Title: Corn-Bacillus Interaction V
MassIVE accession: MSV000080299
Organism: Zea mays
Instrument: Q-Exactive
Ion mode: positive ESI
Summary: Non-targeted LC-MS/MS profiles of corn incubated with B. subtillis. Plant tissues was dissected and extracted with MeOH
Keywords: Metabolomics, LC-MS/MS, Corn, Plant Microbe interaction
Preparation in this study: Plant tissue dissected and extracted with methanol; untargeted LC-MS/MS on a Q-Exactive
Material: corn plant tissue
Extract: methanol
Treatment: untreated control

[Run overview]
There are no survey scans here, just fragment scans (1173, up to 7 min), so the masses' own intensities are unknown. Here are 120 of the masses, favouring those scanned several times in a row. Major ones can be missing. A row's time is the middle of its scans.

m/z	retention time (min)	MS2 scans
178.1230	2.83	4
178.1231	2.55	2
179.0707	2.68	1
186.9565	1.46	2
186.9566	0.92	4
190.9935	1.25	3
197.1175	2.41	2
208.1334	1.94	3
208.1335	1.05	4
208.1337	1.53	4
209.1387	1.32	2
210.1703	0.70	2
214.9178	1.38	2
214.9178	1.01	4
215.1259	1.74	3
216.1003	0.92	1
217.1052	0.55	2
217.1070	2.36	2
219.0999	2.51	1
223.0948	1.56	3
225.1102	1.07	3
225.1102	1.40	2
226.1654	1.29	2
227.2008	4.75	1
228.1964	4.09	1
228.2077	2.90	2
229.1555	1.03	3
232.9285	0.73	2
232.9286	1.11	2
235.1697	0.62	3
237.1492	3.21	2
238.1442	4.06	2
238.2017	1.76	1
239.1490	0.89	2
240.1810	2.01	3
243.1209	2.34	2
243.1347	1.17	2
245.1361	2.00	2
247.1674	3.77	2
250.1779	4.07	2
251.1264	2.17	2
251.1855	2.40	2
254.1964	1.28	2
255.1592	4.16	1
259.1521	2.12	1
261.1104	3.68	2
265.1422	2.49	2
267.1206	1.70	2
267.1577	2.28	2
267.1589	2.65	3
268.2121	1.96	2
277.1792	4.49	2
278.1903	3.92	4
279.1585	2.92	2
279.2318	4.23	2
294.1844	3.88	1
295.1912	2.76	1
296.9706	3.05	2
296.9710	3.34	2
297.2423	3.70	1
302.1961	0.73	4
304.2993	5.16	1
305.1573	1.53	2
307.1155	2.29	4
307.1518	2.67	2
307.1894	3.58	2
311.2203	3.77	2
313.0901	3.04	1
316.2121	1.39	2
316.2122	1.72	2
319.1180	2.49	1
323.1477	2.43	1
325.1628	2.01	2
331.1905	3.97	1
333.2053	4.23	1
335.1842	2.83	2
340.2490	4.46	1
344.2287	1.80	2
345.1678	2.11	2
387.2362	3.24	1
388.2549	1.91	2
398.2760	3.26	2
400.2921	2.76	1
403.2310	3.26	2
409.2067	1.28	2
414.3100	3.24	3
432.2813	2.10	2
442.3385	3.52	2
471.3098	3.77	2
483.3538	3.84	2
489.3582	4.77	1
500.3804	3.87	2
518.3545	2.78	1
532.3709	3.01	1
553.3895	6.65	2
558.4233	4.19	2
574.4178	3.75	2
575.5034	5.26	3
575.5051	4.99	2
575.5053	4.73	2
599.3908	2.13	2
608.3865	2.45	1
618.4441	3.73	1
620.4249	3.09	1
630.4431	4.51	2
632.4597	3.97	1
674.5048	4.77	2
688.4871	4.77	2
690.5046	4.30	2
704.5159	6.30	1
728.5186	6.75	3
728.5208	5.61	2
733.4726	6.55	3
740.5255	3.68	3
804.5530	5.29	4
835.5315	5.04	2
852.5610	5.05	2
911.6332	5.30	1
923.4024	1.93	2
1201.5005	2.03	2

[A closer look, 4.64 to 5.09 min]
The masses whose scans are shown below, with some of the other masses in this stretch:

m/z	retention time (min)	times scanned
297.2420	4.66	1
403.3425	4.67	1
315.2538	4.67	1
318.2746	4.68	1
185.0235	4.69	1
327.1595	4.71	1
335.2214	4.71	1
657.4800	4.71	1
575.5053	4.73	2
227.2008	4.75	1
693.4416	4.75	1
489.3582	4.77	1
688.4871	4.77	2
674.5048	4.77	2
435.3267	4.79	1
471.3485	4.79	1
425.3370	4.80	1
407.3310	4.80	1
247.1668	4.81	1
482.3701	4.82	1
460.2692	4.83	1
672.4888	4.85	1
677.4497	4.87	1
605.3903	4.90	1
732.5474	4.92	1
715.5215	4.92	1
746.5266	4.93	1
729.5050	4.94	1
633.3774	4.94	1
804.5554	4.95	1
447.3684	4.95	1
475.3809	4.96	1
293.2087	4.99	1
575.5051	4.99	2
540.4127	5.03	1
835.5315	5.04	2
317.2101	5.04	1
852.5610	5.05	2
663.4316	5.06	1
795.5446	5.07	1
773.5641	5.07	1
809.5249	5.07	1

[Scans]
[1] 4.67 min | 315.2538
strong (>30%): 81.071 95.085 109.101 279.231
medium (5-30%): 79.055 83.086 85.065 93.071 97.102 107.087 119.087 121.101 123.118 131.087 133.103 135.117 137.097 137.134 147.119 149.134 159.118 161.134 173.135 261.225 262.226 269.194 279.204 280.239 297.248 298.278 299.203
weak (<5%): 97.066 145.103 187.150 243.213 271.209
Ion C18H35O4+, likely [M+H]+ of C18H34O4; structure open.
Assigned peaks: 279.231: C18H31O2+ | 149.134: C11H17+ | 137.097: C9H13O+ | 135.117: C10H15+ | 131.087: C10H11+ | 121.101: C9H13+ | 109.101: C8H13+ | 107.087: C8H11+ | 97.102: C7H13+ | 97.066: C6H9O+ | 95.085: C7H11+ | 93.071: C7H9+ | 85.065: C5H9O+ | 83.086: C6H11+ | 81.071: C6H9+ | 79.055: C6H7+
Possible structures for C18H34O4 [M+H]+ (probability): 18-hydroxy-(9,10)-epoxy-octadecanoate, O=C(O)CCCCCCCC1OC1CCCCCCCCO (10%) | not listed (90%)

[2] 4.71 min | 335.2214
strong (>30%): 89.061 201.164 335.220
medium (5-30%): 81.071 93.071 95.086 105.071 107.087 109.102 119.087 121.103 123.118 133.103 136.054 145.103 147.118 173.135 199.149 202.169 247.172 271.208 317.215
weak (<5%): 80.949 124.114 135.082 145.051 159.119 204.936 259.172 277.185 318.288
Ion C20H31O4+, likely [M+H]+ of C20H30O4; structure open.
Assigned peaks: 335.220: C20H31O4+ precursor | 271.208: C19H27O+ | 201.164: C15H21+ | 199.149: C15H19+ | 123.118: C9H15+ | 119.087: C9H11+ | 107.087: C8H11+ | 105.071: C8H9+ | 95.086: C7H11+ | 93.071: C7H9+ | 81.071: C6H9+
Possible structures for C20H30O4 [M+H]+ (probability): CC(C)C1(O)C=C2C(=O)CC3C(C)(C(=O)O)CCCC3(C)C2CC1 (8%) | CC1(C(=O)O)CCCC2(C)C3CC4OC(C)(C)C4(O)C=C3CCC12 (4%) | not listed (88%)

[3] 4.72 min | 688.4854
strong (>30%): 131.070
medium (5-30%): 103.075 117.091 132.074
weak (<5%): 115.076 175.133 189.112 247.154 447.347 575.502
Ion C33H70NO13+, likely [M+NH4]+ of C33H66O13; structure open.
Assigned peaks: 189.112: C9H17O4+ | 175.133: C9H19O3+ | 131.070: C6H11O3+ | 117.091: C6H13O2+ | 115.076: C6H11O2+ | 103.075: C5H11O2+
Possible structures for C33H66O13 [M+NH4]+ (probability): CC(O)COC(C)COC(C)COC(C)COC(C)COC(C)COC(C)COC(C)COC(C)COC(C)COC(C)C(=O)O (in silico) (12%) | CC(O)COC(C)COC(C)COC(C)COC(C)COC(C)COC(C)COC(C)COC(C)COC(C)COCCC(=O)O (6%) | not listed (82%)

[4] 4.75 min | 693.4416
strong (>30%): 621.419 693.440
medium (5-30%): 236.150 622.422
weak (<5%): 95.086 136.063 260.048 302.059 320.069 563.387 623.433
Appears at about the same time as scan 3, and the two masses fit one molecule, C33H66O13, as [M+NH4]+ there and [M+Na]+ here. That would make the ion C33H66NaO13+.

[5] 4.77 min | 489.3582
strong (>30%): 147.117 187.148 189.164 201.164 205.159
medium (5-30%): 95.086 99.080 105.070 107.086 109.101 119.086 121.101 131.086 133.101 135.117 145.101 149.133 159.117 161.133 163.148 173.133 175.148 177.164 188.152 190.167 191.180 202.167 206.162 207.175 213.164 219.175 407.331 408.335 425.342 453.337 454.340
Level 2: euscaphic acid | C30H48O5 | [M+H]+ | CC1CCC2(C(=O)O)CCC3(C)C(=CCC4C5(C)CC(O)C(O)C(C)(C)C5CCC43C)C2C1(C)O The spectrum does not separate it from arjunic acid (CC1(C)CCC2(C(=O)O)CCC3(C)C(=CCC4C5(C)CC(O)C(O)C(C)(C)C5CCC43C)C2C1O).
Assigned peaks: 453.337: C30H45O3+ | 425.342: C29H45O2+ | 407.331: C29H43O+ | 219.175: C15H23O+ | 213.164: C16H21+ | 207.175: C14H23O+ | 205.159: C14H21O+ | 201.164: C15H21+ | 191.180: C14H23+ | 189.164: C14H21+ | 187.148: C14H19+ | 177.164: C13H21+ | 175.148: C13H19+ | 173.133: C13H17+ | 161.133: C12H17+ | 159.117: C12H15+ | 149.133: C11H17+ | 147.117: C11H15+ | 145.101: C11H13+ | 135.117: C10H15+ | 133.101: C10H13+ | 131.086: C10H11+ | 121.101: C9H13+ | 119.086: C9H11+ | 109.101: C8H13+ | 107.086: C8H11+ | 105.070: C8H9+

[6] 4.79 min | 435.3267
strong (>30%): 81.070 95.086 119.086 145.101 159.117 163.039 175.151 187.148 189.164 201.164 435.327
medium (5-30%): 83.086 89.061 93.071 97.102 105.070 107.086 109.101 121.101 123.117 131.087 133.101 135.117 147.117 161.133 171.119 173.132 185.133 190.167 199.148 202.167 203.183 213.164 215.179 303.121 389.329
Composition C30H43O2+; not identified further.
Assigned peaks: 435.327: C30H43O2+ precursor | 215.179: C16H23+ | 213.164: C16H21+ | 201.164: C15H21+ | 199.148: C15H19+ | 189.164: C14H21+ | 187.148: C14H19+ | 185.133: C14H17+ | 173.132: C13H17+ | 161.133: C12H17+ | 159.117: C12H15+ | 147.117: C11H15+ | 145.101: C11H13+ | 135.117: C10H15+ | 133.101: C10H13+ | 123.117: C9H15+ | 121.101: C9H13+ | 119.086: C9H11+ | 109.101: C8H13+ | 107.086: C8H11+ | 105.070: C8H9+ | 97.102: C7H13+ | 95.086: C7H11+ | 93.071: C7H9+ | 83.086: C6H11+ | 81.070: C6H9+

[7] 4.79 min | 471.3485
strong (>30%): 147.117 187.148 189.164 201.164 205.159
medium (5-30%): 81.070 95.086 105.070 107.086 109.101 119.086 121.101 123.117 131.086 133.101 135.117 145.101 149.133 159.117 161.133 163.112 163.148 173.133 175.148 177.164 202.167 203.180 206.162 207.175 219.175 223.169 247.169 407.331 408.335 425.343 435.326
Elutes with scan 5, and the two masses fit one molecule, C30H48O5, as [M+H]+ there and [M+H-H2O]+ here. The ion is then C30H47O4+.
Assigned peaks: 435.326: C30H43O2+ | 425.343: C29H45O2+ | 407.331: C29H43O+ | 247.169: C16H23O2+ | 223.169: C14H23O2+ | 219.175: C15H23O+ | 207.175: C14H23O+ | 205.159: C14H21O+ | 203.180: C15H23+ | 201.164: C15H21+ | 189.164: C14H21+ | 187.148: C14H19+ | 177.164: C13H21+ | 175.148: C13H19+ | 173.133: C13H17+ | 163.148: C12H19+ | 163.112: C11H15O+ | 161.133: C12H17+ | 159.117: C12H15+ | 149.133: C11H17+ | 147.117: C11H15+ | 145.101: C11H13+ | 135.117: C10H15+ | 133.101: C10H13+ | 131.086: C10H11+ | 123.117: C9H15+ | 121.101: C9H13+ | 119.086: C9H11+ | 109.101: C8H13+ | 107.086: C8H11+ | 105.070: C8H9+ | 95.086: C7H11+ | 81.070: C6H9+

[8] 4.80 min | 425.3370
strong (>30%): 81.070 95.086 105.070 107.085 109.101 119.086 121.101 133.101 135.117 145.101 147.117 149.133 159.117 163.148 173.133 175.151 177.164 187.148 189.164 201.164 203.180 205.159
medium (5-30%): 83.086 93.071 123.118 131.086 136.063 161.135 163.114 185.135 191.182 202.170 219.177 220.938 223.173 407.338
Precursor ion composition C22H46N2NaO4+; no structure assigned.
Assigned peaks: 205.159: C14H21O+ | 203.180: C15H23+ | 201.164: C15H21+ | 189.164: C14H21+ | 187.148: C14H19+ | 177.164: C13H21+ | 173.133: C13H17+ | 163.148: C12H19+ | 159.117: C12H15+ | 149.133: C11H17+ | 147.117: C11H15+ | 145.101: C11H13+ | 135.117: C10H15+ | 133.101: C10H13+ | 131.086: C10H11+ | 121.101: C9H13+ | 119.086: C9H11+ | 109.101: C8H13+ | 107.085: C8H11+ | 105.070: C8H9+ | 95.086: C7H11+ | 93.071: C7H9+ | 83.086: C6H11+ | 81.070: C6H9+

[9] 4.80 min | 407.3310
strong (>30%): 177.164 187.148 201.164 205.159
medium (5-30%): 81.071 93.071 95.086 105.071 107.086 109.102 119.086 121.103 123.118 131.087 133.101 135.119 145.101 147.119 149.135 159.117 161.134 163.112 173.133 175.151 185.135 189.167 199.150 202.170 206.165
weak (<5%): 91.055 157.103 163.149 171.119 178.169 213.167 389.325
Composition C29H43O+; not identified further.
Assigned peaks: 205.159: C14H21O+ | 201.164: C15H21+ | 187.148: C14H19+ | 177.164: C13H21+ | 173.133: C13H17+ | 163.112: C11H15O+ | 159.117: C12H15+ | 145.101: C11H13+ | 133.101: C10H13+ | 119.086: C9H11+ | 109.102: C8H13+ | 107.086: C8H11+ | 105.071: C8H9+ | 95.086: C7H11+ | 93.071: C7H9+ | 81.071: C6H9+

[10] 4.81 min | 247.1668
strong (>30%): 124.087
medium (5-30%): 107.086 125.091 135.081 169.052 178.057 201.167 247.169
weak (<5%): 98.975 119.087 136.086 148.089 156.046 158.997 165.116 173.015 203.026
Tentative composition C12H19N6+. This spectrum alone may not be enough to confirm it.
Assigned peaks: 247.169: C12H19N6+ precursor | 124.087: C6H10N3+ | 107.086: C8H11+

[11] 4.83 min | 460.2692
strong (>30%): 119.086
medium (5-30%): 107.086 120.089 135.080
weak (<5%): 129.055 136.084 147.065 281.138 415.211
Tentative composition C26H38NO6+. A better scan would help confirm this.
Assigned peaks: 415.211: C24H31O6+ | 135.080: C9H11O+ | 119.086: C9H11+ | 107.086: C8H11+

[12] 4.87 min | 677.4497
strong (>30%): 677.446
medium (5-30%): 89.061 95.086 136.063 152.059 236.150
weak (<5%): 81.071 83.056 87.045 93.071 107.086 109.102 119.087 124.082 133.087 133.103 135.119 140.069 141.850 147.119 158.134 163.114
Tentative composition C33H66NaO12+. This ion alone may not settle the call.

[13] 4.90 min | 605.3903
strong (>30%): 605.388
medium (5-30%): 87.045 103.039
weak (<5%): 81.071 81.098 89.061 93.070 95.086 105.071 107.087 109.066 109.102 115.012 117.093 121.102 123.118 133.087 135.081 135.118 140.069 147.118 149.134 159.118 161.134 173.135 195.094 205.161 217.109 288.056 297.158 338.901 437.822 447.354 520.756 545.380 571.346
Small ions: 149.134 C11H17+, 147.118 C11H15+, 135.118 C10H15+, 121.102 C9H13+, 109.102 C8H13+, 107.087 C8H11+, 105.071 C8H9+, 103.039 C4H7O3+, 95.086 C7H11+, 93.070 C7H9+, 89.061 C4H9O2+, 87.045 C4H7O2+, 81.071 C6H9+. Commonly read as 89.061 (polyethylene glycol unit), though other structures fit. No formula scored well. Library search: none.

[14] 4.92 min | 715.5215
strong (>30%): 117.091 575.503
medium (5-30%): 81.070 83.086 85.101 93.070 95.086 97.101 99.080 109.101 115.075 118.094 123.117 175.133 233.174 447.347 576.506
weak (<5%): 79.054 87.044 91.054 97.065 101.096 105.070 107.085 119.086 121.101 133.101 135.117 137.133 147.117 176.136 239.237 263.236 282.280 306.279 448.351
Composition C36H75O13+; not identified further. Likely class: Organooxygen compounds. A better scan would help confirm this.
Assigned peaks: 239.237: C16H31O+ | 233.174: C12H25O4+ | 175.133: C9H19O3+ | 123.117: C9H15+ | 121.101: C9H13+ | 117.091: C6H13O2+ | 115.075: C6H11O2+ | 109.101: C8H13+ | 107.085: C8H11+ | 101.096: C6H13O+ | 99.080: C6H11O+ | 97.101: C7H13+ | 95.086: C7H11+ | 93.070: C7H9+ | 85.101: C6H13+ | 83.086: C6H11+ | 81.070: C6H9+ | 79.054: C6H7+

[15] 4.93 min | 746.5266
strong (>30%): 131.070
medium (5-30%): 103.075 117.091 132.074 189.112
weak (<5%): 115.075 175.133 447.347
Ion C36H76NO14+, likely [M+NH4]+ of C36H72O14; structure open.
Assigned peaks: 189.112: C9H17O4+ | 131.070: C6H11O3+ | 117.091: C6H13O2+ | 103.075: C5H11O2+
Possible structures for C36H72O14 [M+NH4]+ (probability): CC(O)COC(C)COC(C)COC(C)COC(C)COC(C)COC(C)COC(C)COC(C)COC(C)COC(C)COC(C)C(=O)O (in silico) (10%) | CC(O)COC(C)COC(C)COC(C)COC(C)COC(C)COC(C)COC(C)COC(C)COC(C)COC(C)COCCC(=O)O (5%) | not listed (85%)

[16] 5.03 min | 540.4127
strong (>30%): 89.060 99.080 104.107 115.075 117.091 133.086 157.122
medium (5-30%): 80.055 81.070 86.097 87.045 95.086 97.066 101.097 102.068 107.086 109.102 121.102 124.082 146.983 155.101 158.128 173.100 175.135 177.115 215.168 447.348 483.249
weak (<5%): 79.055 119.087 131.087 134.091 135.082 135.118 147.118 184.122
Composition C27H58NO9+; not identified further. A better scan would help confirm this.
Assigned peaks: 177.115: C11H15NO+• | 175.135: C12H17N+• | 157.122: C9H17O2+ | 135.118: C10H15+ | 133.086: C6H13O3+ | 121.102: C9H13+ | 119.087: C9H11+ | 117.091: C6H13O2+ | 115.075: C6H11O2+ | 109.102: C8H13+ | 107.086: C8H11+ | 101.097: C6H13O+ | 99.080: C6H11O+ | 97.066: C6H9O+ | 95.086: C7H11+ | 89.060: C4H9O2+ | 87.045: C4H7O2+ | 81.070: C6H9+

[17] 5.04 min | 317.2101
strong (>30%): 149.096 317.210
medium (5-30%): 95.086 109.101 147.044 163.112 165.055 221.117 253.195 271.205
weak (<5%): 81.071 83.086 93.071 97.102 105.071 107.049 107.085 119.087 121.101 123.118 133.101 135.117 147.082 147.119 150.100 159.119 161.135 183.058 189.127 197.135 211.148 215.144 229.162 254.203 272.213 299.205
Tentative composition C20H29O3+.
Assigned peaks: 317.210: C20H29O3+ precursor | 271.205: C19H27O+ | 253.195: C19H25+ | 221.117: C13H17O3+ | 215.144: C15H19O+ | 211.148: C16H19+ | 189.127: C13H17O+ | 165.055: C9H9O3+ | 163.112: C11H15O+ | 149.096: C10H13O+ | 147.044: C9H7O2+ | 135.117: C10H15+ | 133.101: C10H13+ | 123.118: C9H15+ | 121.101: C9H13+ | 109.101: C8H13+ | 107.085: C8H11+ | 107.049: C7H7O+ | 105.071: C8H9+ | 97.102: C7H13+ | 95.086: C7H11+ | 93.071: C7H9+ | 83.086: C6H11+ | 81.071: C6H9+

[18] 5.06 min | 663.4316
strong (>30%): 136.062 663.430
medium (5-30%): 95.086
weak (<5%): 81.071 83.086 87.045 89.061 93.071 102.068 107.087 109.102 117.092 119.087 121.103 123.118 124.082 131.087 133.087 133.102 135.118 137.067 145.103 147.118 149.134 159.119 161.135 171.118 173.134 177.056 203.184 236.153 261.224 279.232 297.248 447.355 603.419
Tentative composition C32H64NaO12+. This ion alone may not settle the call.

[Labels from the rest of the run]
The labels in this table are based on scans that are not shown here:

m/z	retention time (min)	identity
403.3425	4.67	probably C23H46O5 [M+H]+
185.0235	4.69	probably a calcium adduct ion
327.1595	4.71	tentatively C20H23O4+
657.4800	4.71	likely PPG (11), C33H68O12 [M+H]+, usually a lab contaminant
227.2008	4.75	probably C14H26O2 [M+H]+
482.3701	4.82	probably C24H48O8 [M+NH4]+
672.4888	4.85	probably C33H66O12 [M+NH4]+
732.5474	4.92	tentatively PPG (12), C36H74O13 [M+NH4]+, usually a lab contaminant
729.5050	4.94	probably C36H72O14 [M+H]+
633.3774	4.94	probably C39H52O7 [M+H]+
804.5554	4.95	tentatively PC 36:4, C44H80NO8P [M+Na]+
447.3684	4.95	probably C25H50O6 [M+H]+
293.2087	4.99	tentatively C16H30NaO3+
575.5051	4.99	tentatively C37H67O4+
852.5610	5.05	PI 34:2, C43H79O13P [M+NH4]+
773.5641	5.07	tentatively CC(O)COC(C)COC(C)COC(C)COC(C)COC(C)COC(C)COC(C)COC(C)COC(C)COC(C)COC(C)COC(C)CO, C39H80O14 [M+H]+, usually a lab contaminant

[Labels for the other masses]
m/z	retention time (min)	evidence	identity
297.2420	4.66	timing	probably [M+H-H2O]+ of the molecule that gives 315.2538 (C18H34O4)
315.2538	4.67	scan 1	probably C18H34O4 [M+H]+
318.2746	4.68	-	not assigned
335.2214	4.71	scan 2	probably C20H30O4 [M+H]+
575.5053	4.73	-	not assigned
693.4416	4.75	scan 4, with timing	probably [M+Na]+ of the molecule that gives 688.4871 (C33H66O13)
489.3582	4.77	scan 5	putatively euscaphic acid or an isomer, C30H48O5 [M+H]+
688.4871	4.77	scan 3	probably C33H66O13 [M+NH4]+
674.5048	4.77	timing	probably [M+NH4]+ of the molecule that gives 657.4800 (likely PPG (11)), usually a lab contaminant
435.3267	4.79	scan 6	C30H43O2+
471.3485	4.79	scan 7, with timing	probably [M+H-H2O]+ of the molecule that gives 489.3582 (putatively euscaphic acid or an isomer)
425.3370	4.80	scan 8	C22H46N2NaO4+
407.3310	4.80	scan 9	C29H43O+
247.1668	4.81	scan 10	tentatively C12H19N6+
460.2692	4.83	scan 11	tentatively C26H38NO6+
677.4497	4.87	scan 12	tentatively C33H66NaO12+
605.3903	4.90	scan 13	not assigned
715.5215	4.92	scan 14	probably C36H75O13+
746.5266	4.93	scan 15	probably C36H72O14 [M+NH4]+
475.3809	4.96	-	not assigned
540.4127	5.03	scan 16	probably C27H58NO9+
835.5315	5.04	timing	probably [M+H]+ of the molecule that gives 852.5610 (PI 34:2)
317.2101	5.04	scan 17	tentatively C20H29O3+
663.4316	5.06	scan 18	tentatively C32H64NaO12+
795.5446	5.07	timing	probably [M+Na]+ of the molecule that gives 773.5641 (C39H80O14), usually a lab contaminant
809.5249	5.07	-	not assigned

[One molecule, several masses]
- At 4.67 min, 2 masses probably come from one molecule, C18H34O4: 315.2538 [M+H]+ and 297.2420 [M+H-H2O]+.
- At 4.71 min, 2 masses probably come from one molecule, likely PPG (11) (C33H68O12), usually a lab contaminant: 657.4800 [M+H]+ and 674.5048 [M+NH4]+.
- At 4.77 min, 2 masses probably come from one molecule, putatively euscaphic acid or an isomer (C30H48O5): 489.3582 [M+H]+ and 471.3485 [M+H-H2O]+.
- At 4.77 min, 2 masses probably come from one molecule, C33H66O13: 688.4871 [M+NH4]+ and 693.4416 [M+Na]+.
- At 5.05 min, 2 masses probably come from one molecule, PI 34:2 (C43H79O13P): 852.5610 [M+NH4]+ and 835.5315 [M+H]+.
- At 5.07 min, 2 masses probably come from one molecule, tentatively CC(O)COC(C)COC(C)COC(C)COC(C)COC(C)COC(C)COC(C)COC(C)COC(C)COC(C)COC(C)COC(C)CO (C39H80O14), usually a lab contaminant: 773.5641 [M+H]+ and 795.5446 [M+Na]+.